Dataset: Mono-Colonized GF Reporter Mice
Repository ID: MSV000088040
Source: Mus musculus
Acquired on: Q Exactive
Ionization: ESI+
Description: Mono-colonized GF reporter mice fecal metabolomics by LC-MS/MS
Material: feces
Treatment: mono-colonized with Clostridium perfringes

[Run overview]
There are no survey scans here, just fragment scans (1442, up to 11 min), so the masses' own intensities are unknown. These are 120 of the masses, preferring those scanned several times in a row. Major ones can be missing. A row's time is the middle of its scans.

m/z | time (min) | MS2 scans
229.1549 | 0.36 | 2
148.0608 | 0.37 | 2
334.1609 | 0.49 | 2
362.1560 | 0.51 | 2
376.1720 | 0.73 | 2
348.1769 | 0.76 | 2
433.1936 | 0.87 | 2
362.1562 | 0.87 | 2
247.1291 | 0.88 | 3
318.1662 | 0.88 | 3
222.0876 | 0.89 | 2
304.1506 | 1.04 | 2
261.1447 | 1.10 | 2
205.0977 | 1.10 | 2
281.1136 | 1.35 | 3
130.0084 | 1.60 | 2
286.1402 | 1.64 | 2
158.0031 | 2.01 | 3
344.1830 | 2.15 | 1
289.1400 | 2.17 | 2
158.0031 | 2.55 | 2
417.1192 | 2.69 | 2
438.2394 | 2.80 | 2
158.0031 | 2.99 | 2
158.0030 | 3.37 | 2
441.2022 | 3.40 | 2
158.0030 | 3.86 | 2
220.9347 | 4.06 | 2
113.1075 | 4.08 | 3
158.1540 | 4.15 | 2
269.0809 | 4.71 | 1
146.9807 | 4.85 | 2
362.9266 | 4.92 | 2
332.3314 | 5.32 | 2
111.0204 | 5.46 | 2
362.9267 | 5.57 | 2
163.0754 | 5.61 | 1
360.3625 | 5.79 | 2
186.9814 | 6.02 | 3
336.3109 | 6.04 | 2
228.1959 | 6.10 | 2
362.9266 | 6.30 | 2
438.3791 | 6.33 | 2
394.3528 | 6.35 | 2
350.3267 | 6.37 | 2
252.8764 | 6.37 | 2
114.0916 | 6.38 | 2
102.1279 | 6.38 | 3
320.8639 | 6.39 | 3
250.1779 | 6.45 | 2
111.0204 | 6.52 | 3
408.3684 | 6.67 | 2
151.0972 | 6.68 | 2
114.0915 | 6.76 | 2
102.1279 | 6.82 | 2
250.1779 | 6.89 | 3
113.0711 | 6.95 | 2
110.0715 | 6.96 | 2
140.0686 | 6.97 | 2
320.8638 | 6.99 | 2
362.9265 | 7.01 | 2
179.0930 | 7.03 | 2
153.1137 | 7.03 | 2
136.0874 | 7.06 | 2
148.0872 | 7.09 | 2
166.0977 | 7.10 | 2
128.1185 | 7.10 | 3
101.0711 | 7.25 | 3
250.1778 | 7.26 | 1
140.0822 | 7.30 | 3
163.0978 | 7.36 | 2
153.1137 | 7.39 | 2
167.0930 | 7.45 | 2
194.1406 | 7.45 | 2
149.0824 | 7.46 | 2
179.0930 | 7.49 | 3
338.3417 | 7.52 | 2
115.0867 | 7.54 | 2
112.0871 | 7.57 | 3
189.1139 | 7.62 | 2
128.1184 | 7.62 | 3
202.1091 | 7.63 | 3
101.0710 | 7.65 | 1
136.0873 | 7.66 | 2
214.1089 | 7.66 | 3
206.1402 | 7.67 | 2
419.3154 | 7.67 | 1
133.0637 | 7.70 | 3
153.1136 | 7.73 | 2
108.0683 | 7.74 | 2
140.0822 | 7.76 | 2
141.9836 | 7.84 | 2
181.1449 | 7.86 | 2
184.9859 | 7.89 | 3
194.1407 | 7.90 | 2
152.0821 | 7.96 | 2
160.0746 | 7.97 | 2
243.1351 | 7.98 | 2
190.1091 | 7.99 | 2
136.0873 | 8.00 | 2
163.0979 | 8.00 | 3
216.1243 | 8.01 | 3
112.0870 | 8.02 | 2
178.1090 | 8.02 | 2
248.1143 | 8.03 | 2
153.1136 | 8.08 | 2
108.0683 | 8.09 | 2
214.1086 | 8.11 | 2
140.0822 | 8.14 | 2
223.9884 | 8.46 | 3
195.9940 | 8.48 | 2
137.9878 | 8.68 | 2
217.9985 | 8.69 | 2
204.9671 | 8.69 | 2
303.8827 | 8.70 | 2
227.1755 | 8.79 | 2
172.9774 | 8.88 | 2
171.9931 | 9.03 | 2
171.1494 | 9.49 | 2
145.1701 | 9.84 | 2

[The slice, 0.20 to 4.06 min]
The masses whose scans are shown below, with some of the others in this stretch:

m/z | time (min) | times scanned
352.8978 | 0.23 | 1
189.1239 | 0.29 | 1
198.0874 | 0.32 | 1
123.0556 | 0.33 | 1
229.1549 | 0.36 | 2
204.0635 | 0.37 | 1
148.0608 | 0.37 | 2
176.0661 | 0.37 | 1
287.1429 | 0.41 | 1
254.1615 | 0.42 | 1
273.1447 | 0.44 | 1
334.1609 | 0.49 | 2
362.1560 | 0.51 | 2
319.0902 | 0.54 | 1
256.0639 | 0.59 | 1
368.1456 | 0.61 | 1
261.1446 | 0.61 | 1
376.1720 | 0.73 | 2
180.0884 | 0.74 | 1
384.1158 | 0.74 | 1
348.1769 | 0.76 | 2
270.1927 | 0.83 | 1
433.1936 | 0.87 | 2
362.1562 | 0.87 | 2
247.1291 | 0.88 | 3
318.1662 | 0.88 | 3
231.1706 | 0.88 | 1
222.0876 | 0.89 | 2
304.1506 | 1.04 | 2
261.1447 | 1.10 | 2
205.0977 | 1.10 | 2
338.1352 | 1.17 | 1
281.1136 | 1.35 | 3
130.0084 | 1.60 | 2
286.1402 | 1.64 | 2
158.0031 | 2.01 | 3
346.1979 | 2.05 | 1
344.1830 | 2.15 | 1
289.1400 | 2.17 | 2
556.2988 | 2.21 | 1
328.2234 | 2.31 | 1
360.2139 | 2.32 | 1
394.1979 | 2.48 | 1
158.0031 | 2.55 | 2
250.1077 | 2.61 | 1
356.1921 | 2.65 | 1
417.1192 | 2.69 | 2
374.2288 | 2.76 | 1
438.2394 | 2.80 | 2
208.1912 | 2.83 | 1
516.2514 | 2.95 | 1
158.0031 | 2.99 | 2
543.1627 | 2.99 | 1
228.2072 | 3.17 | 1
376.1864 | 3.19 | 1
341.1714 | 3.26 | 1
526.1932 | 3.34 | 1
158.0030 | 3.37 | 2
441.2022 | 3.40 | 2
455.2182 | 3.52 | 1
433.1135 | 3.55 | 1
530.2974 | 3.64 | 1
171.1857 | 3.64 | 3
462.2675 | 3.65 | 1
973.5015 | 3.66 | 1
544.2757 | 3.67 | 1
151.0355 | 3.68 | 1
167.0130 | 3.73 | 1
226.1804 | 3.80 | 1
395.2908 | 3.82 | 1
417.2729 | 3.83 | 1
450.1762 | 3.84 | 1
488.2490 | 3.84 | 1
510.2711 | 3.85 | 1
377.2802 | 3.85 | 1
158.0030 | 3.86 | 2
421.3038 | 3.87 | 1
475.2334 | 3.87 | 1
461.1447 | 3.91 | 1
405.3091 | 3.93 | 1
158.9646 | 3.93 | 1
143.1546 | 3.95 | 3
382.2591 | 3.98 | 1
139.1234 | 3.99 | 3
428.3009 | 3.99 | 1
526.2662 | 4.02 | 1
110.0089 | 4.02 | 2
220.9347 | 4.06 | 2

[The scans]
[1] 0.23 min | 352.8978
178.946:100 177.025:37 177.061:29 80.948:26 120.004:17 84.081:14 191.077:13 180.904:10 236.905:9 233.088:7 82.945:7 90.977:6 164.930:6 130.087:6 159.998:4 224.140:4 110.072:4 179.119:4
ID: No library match. No confident formula. By mass alone: 130.087 C6H12NO2+, 84.081 C5H10N+.

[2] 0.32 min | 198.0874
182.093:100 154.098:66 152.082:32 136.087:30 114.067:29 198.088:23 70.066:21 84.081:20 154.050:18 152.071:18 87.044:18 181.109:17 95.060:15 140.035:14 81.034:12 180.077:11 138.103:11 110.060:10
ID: Ion C8H12N3O3+, likely [M+H]+ of C8H11N3O3; structure open. Confidence 0.77.
Peak assignments: 70.066: C4H8N+; 81.034: C5H5O+; 84.081: C5H10N+; 87.044: C4H7O2+; 95.060: C5H7N2+; 110.060: C6H8NO+; 114.067: C4H8N3O+; 136.087: C7H10N3+; 140.035: C6H6NO3+; 152.082: C7H10N3O+; 154.050: C7H8NO3+; 154.098: C7H12N3O+; 180.077: C8H10N3O2+; 198.088: precursor
Ranked candidates for C8H11N3O3 [M+H]+: N-Acetylhistidine, CC(=O)NC(Cc1cnc[nH]1)C(=O)O, p=17%; none of these, p=83%

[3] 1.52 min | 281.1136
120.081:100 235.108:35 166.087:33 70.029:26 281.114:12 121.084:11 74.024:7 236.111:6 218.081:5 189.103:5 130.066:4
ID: Tentatively beta-aspartyl-phenylalanine, NC(CC(=O)NC(Cc1ccccc1)C(=O)O)C(=O)O (C13H16N2O5, [M+H]+). Confidence 0.62.
Peak assignments: 70.029: C3H4NO+; 74.024: C2H4NO2+; 120.081: C8H10N+; 130.066: C9H8N+; 166.087: C9H12NO2+; 189.103: C11H13N2O+; 218.081: C12H12NO3+; 235.108: C12H15N2O3+; 281.114: precursor
Ranked candidates for C13H16N2O5 [M+H]+: beta-aspartyl-phenylalanine, NC(CC(=O)NC(Cc1ccccc1)C(=O)O)C(=O)O, p=62%; Asp-Phe, NC(CC(=O)O)C(=O)NC(Cc1ccccc1)C(=O)O, p=5%; none of these, p=33%

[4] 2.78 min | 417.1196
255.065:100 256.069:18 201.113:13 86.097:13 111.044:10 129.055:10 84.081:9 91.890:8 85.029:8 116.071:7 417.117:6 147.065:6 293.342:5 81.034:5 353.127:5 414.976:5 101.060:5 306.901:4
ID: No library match. No confident formula. By mass alone: 129.055 C6H9O3+, 116.071 C5H10NO2+, 111.044 C6H7O2+, 86.097 C5H12N+, 85.029 C4H5O2+, 84.081 C5H10N+, 81.034 C5H5O+.

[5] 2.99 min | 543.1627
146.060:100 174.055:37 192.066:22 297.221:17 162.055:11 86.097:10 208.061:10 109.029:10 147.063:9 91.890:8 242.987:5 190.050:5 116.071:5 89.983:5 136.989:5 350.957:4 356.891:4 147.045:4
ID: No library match. No confident formula. By mass alone: 116.071 C5H10NO2+, 109.029 C6H5O2+, 86.097 C5H12N+.

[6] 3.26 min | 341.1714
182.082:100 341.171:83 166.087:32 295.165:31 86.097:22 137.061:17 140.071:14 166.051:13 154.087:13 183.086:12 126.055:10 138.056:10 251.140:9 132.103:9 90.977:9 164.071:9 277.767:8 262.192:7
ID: The ion is C16H25N2O6+. Confidence 0.99. Likely class: Carboxylic acids and derivatives.
Peak assignments: 86.097: C5H12N+; 126.055: C6H8NO2+; 132.103: C6H14NO2+; 137.061: C8H9O2+; 138.056: C7H8NO2+; 140.071: C7H10NO2+; 154.087: C8H12NO2+; 164.071: C9H10NO2+; 166.051: C8H8NO3+; 166.087: C9H12NO2+; 182.082: C9H12NO3+; 251.140: C13H19N2O3+; 295.165: C15H23N2O4+; 341.171: precursor

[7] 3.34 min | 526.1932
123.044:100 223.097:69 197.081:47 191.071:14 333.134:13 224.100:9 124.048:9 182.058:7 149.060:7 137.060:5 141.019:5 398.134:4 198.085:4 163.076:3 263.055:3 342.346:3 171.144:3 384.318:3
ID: Ion C24H32NO12+, likely [M+NH4]+ of C24H28O12; structure open. Confidence 0.94. Likely class: Isoflavonoids.
Peak assignments: 123.044: C7H7O2+; 137.060: C8H9O2+; 141.019: C6H5O4+; 149.060: C9H9O2+; 191.071: C11H11O3+; 197.081: C10H13O4+; 223.097: C12H15O4+; 333.134: C18H21O6+

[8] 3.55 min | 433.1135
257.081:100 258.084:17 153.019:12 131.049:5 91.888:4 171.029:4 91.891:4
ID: The ion is C21H21O10+. Confidence 1.00. Likely class: Flavonoids.
Peak assignments: 131.049: C9H7O+; 153.019: C7H5O4+; 257.081: C15H13O4+

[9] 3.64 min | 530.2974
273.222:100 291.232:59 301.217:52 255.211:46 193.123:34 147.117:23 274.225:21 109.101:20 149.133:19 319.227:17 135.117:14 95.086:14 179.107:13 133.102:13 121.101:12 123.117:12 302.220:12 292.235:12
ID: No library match. No confident formula. By mass alone: 149.133 C11H17+, 147.117 C11H15+, 135.117 C10H15+, 133.102 C10H13+, 123.117 C9H15+, 121.101 C9H13+, 109.101 C8H13+, 95.086 C7H11+.

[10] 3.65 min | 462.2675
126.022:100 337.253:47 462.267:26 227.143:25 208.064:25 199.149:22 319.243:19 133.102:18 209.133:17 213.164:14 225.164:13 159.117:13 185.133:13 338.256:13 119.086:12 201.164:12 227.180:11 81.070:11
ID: Tentative composition C26H40NO4S+. Confidence 0.64.
Peak assignments: 81.070: C6H9+; 119.086: C9H11+; 126.022: C2H8NO3S+; 133.102: C10H13+; 159.117: C12H15+; 185.133: C14H17+; 199.149: C15H19+; 201.164: C15H21+; 208.064: C7H14NO4S+; 209.133: C16H17+; 213.164: C16H21+; 225.164: C17H21+; 227.143: C16H19O+; 227.180: C17H23+; 319.243: C24H31+; 337.253: C24H33O+; 462.267: precursor

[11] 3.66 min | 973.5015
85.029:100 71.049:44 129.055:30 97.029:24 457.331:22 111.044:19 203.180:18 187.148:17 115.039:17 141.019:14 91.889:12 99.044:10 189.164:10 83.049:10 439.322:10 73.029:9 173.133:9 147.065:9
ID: [M+H]+ of C48H76O20; a weak lead is CC1OC(OC2C(CO)OC(OCC3OC(OC(=O)C45CCC(C)(C)CC4C4=CCC6C7(C)CC(O)C(O)C(C)(C(=O)O)C7CCC6(C)C4(C)CC5)C(O)C(O)C3O)C(O)C2O)C(O)C(O)C1O or something close to it. Confidence 0.50.
Peak assignments: 71.049: C4H7O+; 73.029: C3H5O2+; 83.049: C5H7O+; 85.029: C4H5O2+; 97.029: C5H5O2+; 99.044: C5H7O2+; 111.044: C6H7O2+; 115.039: C5H7O3+; 129.055: C6H9O3+; 141.019: C6H5O4+; 147.065: C6H11O4+; 173.133: C13H17+; 187.148: C14H19+; 189.164: C14H21+; 203.180: C15H23+; 439.322: C29H43O3+; 457.331: C29H45O4+

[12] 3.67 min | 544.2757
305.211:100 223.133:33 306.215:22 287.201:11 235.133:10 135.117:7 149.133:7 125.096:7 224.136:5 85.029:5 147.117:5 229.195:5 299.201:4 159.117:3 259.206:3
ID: Tentative composition C26H42NO11+. Confidence 0.69.
Peak assignments: 85.029: C4H5O2+; 125.096: C8H13O+; 135.117: C10H15+; 147.117: C11H15+; 149.133: C11H17+; 223.133: C13H19O3+; 229.195: C17H25+; 235.133: C14H19O3+; 287.201: C19H27O2+; 305.211: C19H29O3+

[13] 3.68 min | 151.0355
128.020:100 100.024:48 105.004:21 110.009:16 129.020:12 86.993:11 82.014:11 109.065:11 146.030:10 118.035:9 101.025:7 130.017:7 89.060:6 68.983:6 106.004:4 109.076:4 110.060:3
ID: Reads as magnesium adduct ion (MgC5H7N2O2+). Confidence 0.79.

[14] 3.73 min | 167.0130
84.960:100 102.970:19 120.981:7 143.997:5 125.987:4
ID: Likely inorganic or metal-containing ion. Confidence 0.80.

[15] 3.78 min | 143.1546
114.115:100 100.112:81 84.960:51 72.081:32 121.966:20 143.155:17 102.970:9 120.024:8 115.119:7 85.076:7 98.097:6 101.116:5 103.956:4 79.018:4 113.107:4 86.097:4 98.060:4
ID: Ion C8H19N2+, likely [M+H]+ of C8H18N2; structure open. Confidence 0.75.
Peak assignments: 72.081: C4H10N+; 85.076: C4H9N2+; 98.097: C6H12N+; 100.112: C6H14N+; 143.155: precursor

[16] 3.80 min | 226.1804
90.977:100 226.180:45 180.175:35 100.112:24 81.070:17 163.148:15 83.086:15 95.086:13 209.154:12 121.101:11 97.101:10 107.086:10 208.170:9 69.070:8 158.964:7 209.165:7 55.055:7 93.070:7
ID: Tentative composition C13H24NO2+. Confidence 0.88.
Peak assignments: 55.055: C4H7+; 69.070: C5H9+; 81.070: C6H9+; 83.086: C6H11+; 93.070: C7H9+; 95.086: C7H11+; 97.101: C7H13+; 100.112: C6H14N+; 107.086: C8H11+; 121.101: C9H13+; 163.148: C12H19+; 180.175: C12H22N+; 208.170: C13H22NO+; 209.154: C13H21O2+; 226.180: precursor

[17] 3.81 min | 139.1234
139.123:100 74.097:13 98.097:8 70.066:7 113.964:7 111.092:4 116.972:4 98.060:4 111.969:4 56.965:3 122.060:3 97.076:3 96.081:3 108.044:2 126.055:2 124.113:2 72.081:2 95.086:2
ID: Tentative composition C8H15N2+. This scan alone may not settle the call.

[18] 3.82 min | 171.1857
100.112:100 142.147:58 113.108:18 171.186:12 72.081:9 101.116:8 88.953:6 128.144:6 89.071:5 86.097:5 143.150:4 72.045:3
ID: Ion C10H23N2+, likely [M+H]+ of C10H22N2; structure open. Confidence 0.89.
Peak assignments: 72.081: C4H10N+; 86.097: C5H12N+; 100.112: C6H14N+; 113.108: C6H13N2+; 128.144: C8H18N+; 171.186: precursor
Ranked candidates for C10H22N2 [M+H]+: N,N,N',N'-tetraethylethene-1,2-diamine, CCN(C=CN(CC)CC)CC, p=17%; none of these, p=83%

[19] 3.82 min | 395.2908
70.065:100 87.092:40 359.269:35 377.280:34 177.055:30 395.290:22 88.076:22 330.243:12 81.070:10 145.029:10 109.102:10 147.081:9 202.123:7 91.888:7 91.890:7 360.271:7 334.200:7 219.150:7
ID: The ion is C22H39N2O4+. Confidence 0.99.
Peak assignments: 70.065: C4H8N+; 81.070: C6H9+; 87.092: C4H11N2+; 88.076: C4H10NO+; 109.102: C8H13+; 145.029: C9H5O2+; 147.081: C10H11O+; 177.055: C10H9O3+; 202.123: C13H16NO+; 219.150: C13H19N2O+; 330.243: C21H32NO2+; 359.269: C22H35N2O2+; 377.280: C22H37N2O3+; 395.290: precursor

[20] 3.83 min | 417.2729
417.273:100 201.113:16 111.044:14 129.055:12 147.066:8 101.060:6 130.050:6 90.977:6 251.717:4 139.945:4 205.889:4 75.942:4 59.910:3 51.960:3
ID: The ion is C22H38N2NaO4+. Another ion of the same compound would help confirm this. Confidence 0.97.
Peak assignments: 101.060: C5H9O2+; 111.044: C6H7O2+; 129.055: C6H9O3+; 130.050: C5H8NO3+; 147.066: C6H11O4+; 201.113: C10H17O4+; 417.273: precursor

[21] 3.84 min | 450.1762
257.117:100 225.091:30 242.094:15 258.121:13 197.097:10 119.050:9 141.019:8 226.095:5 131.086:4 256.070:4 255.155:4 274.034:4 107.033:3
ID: Ion C22H28NO9+, likely [M+NH4]+ of C22H24O9; structure open. Confidence 0.97.
Peak assignments: 119.050: C8H7O+; 131.086: C10H11+; 141.019: C6H5O4+; 197.097: C14H13O+; 225.091: C15H13O2+; 242.094: C15H14O3+•; 257.117: C16H17O3+

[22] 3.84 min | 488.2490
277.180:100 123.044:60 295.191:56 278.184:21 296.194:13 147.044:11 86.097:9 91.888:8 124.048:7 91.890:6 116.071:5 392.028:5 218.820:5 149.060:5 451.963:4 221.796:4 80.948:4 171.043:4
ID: Ion C23H38NO10+, likely [M+NH4]+ of C23H34O10; structure open. Confidence 0.97.
Peak assignments: 123.044: C7H7O2+; 147.044: C9H7O2+; 149.060: C9H9O2+; 277.180: C17H25O3+; 295.191: C17H27O4+

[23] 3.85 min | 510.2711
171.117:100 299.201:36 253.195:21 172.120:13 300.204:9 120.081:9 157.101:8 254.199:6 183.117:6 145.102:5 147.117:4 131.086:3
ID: Tentative composition C26H40NO9+. Confidence 0.58.
Peak assignments: 145.102: C11H13+; 157.101: C12H13+; 171.117: C13H15+; 183.117: C14H15+; 253.195: C19H25+; 299.201: C20H27O2+

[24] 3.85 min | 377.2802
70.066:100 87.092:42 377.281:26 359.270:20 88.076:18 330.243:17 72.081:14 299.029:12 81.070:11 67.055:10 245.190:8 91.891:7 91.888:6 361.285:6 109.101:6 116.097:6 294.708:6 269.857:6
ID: The ion is C22H37N2O3+. Confidence 0.98.
Peak assignments: 67.055: C5H7+; 70.066: C4H8N+; 72.081: C4H10N+; 81.070: C6H9+; 87.092: C4H11N2+; 88.076: C4H10NO+; 109.101: C8H13+; 245.190: C17H25O+; 330.243: C21H32NO2+; 359.270: C22H35N2O2+; 377.281: precursor

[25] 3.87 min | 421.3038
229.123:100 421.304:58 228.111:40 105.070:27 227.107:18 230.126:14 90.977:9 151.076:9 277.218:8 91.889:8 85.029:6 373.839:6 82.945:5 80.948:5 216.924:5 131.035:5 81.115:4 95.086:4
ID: Tentative composition C22H42N2NaO4+. Another ion of the same compound would help confirm this. Confidence 0.88.
Peak assignments: 85.029: C4H5O2+; 95.086: C7H11+; 105.070: C8H9+; 131.035: C5H7O4+; 151.076: C9H11O2+; 229.123: C15H17O2+; 277.218: C18H29O2+; 421.304: precursor

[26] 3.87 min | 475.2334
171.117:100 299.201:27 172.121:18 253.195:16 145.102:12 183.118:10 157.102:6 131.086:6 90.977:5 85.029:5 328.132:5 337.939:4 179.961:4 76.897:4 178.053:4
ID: Ion C26H35O8+, likely [M+H]+ of C26H34O8; structure open. Confidence 0.89.
Peak assignments: 85.029: C4H5O2+; 131.086: C10H11+; 145.102: C11H13+; 157.102: C12H13+; 171.117: C13H15+; 183.118: C14H15+; 253.195: C19H25+; 299.201: C20H27O2+

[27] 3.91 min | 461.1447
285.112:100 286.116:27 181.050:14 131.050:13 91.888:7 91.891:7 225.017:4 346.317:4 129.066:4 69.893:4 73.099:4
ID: Ion C23H25O10+, likely [M+H]+ of C23H24O10; structure open. This scan alone may not settle the call. Confidence 0.89.
Peak assignments: 131.050: C9H7O+; 181.050: C9H9O4+; 285.112: C17H17O4+

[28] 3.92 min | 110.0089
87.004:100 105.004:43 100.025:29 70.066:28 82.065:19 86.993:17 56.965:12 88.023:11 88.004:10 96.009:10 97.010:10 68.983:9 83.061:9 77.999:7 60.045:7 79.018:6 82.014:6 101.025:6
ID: Reads as magnesium adduct ion (MgC3H4NO2+). Confidence 0.94.

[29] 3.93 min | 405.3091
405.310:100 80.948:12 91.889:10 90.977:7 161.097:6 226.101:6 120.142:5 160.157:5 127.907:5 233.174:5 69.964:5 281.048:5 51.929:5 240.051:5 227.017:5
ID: Tentative composition C22H42N2NaO3+. Another ion of the same compound would help confirm this.

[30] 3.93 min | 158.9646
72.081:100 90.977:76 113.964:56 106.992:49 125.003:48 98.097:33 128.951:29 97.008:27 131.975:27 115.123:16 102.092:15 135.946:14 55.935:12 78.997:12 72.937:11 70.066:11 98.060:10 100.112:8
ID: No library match. No confident formula. Losses from the precursor: HPO3 to 78.997.

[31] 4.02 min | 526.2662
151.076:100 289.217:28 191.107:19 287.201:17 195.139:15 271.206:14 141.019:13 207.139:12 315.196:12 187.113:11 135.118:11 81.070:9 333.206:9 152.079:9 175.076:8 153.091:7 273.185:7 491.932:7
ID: Ion C26H40NO10+, likely [M+NH4]+ of C26H36O10; structure open. Confidence 0.90.
Peak assignments: 81.070: C6H9+; 135.118: C10H15+; 141.019: C6H5O4+; 151.076: C9H11O2+; 153.091: C9H13O2+; 175.076: C11H11O2+; 187.113: C13H15O+; 191.107: C12H15O2+; 195.139: C12H19O2+; 207.139: C13H19O2+; 271.206: C19H27O+; 273.185: C18H25O2+; 287.201: C19H27O2+; 289.217: C19H29O2+; 315.196: C20H27O3+; 333.206: C20H29O4+

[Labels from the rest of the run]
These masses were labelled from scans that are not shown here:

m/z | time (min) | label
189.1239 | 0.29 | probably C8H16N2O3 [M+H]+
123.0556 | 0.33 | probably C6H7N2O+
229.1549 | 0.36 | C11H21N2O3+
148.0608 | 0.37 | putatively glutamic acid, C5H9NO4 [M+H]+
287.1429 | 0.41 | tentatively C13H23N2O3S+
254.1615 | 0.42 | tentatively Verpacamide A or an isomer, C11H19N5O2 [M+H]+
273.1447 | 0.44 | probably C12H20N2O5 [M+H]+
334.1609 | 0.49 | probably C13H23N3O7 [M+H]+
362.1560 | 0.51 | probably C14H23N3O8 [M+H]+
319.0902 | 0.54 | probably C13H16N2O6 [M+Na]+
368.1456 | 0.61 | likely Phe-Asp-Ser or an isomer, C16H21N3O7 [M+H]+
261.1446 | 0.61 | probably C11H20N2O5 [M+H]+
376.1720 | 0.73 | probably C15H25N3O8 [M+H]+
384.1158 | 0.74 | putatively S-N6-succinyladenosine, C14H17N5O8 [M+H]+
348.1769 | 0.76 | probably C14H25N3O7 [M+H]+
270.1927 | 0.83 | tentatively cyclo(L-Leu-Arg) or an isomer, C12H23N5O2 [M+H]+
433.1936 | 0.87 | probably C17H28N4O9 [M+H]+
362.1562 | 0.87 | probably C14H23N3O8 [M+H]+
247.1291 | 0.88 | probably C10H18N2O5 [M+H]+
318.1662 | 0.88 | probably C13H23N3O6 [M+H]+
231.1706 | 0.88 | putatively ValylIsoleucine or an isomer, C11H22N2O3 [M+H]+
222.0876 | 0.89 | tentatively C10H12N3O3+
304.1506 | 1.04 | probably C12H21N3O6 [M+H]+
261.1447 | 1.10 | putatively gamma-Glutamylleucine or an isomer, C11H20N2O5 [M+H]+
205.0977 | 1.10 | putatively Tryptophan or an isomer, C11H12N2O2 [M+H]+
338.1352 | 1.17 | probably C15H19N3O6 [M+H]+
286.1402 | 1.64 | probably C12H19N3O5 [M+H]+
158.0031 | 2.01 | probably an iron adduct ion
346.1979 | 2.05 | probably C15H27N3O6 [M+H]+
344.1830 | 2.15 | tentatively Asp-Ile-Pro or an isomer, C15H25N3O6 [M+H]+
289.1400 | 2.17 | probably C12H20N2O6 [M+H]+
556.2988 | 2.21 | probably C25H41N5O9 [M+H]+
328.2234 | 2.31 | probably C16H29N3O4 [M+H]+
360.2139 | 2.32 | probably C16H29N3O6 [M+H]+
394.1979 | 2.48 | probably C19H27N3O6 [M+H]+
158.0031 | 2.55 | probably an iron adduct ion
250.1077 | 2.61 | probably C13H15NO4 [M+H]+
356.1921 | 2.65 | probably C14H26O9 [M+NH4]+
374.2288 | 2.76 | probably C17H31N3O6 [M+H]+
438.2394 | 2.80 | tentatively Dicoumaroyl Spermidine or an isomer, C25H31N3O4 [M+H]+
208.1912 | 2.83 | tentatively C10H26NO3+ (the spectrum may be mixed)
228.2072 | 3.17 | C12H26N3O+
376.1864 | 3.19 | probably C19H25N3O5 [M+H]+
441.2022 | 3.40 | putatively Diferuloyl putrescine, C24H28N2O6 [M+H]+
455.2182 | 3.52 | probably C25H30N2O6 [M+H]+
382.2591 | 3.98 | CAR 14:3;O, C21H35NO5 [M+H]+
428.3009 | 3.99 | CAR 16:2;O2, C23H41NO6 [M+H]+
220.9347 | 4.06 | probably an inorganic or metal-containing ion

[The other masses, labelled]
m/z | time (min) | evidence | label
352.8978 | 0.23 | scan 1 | unlabelled
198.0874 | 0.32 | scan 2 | probably C8H11N3O3 [M+H]+
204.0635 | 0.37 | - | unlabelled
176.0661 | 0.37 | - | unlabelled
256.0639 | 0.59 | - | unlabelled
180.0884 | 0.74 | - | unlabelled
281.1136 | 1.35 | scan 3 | tentatively beta-aspartyl-phenylalanine, C13H16N2O5 [M+H]+
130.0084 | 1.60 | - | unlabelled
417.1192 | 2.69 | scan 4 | unlabelled
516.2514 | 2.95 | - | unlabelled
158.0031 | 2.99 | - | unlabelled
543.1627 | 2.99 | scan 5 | unlabelled
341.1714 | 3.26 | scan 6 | C16H25N2O6+
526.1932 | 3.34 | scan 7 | probably C24H28O12 [M+NH4]+
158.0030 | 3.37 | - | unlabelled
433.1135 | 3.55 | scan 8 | C21H21O10+
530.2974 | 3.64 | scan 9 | unlabelled
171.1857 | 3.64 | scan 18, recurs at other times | probably C10H22N2 [M+H]+ (perhaps background, or a peak's tail)
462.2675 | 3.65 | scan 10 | tentatively C26H40NO4S+
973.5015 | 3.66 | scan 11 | tentatively CC1OC(OC2C(CO)OC(OCC3OC(OC(=O)C45CCC(C)(C)CC4C4=CCC6C7(C)CC(O)C(O)C(C)(C(=O)O)C7CCC6(C)C4(C)CC5)C(O)C(O)C3O)C(O)C2O)C(O)C(O)C1O or an isomer, C48H76O20 [M+H]+
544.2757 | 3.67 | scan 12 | tentatively C26H42NO11+
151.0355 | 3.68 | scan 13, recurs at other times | probably a magnesium adduct ion (perhaps background, or a peak's tail)
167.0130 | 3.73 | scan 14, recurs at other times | probably an inorganic or metal-containing ion (perhaps background, or a peak's tail)
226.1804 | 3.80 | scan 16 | tentatively C13H24NO2+
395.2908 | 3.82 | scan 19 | C22H39N2O4+
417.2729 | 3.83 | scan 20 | probably C22H38N2NaO4+
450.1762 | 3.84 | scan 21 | probably C22H24O9 [M+NH4]+
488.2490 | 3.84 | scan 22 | probably C23H34O10 [M+NH4]+
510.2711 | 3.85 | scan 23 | tentatively C26H40NO9+
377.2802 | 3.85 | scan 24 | C22H37N2O3+
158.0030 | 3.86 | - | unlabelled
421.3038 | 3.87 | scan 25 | tentatively C22H42N2NaO4+
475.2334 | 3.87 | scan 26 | probably C26H34O8 [M+H]+
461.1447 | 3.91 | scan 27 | probably C23H24O10 [M+H]+
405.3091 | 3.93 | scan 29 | tentatively C22H42N2NaO3+
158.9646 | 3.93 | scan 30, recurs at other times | unlabelled (perhaps background, or a peak's tail)
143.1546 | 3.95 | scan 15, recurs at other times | probably C8H18N2 [M+H]+ (perhaps background, or a peak's tail)
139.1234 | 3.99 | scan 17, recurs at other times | tentatively C8H15N2+ (perhaps background, or a peak's tail)
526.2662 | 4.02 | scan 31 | probably C26H36O10 [M+NH4]+
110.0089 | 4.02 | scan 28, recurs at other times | probably a magnesium adduct ion (perhaps background, or a peak's tail)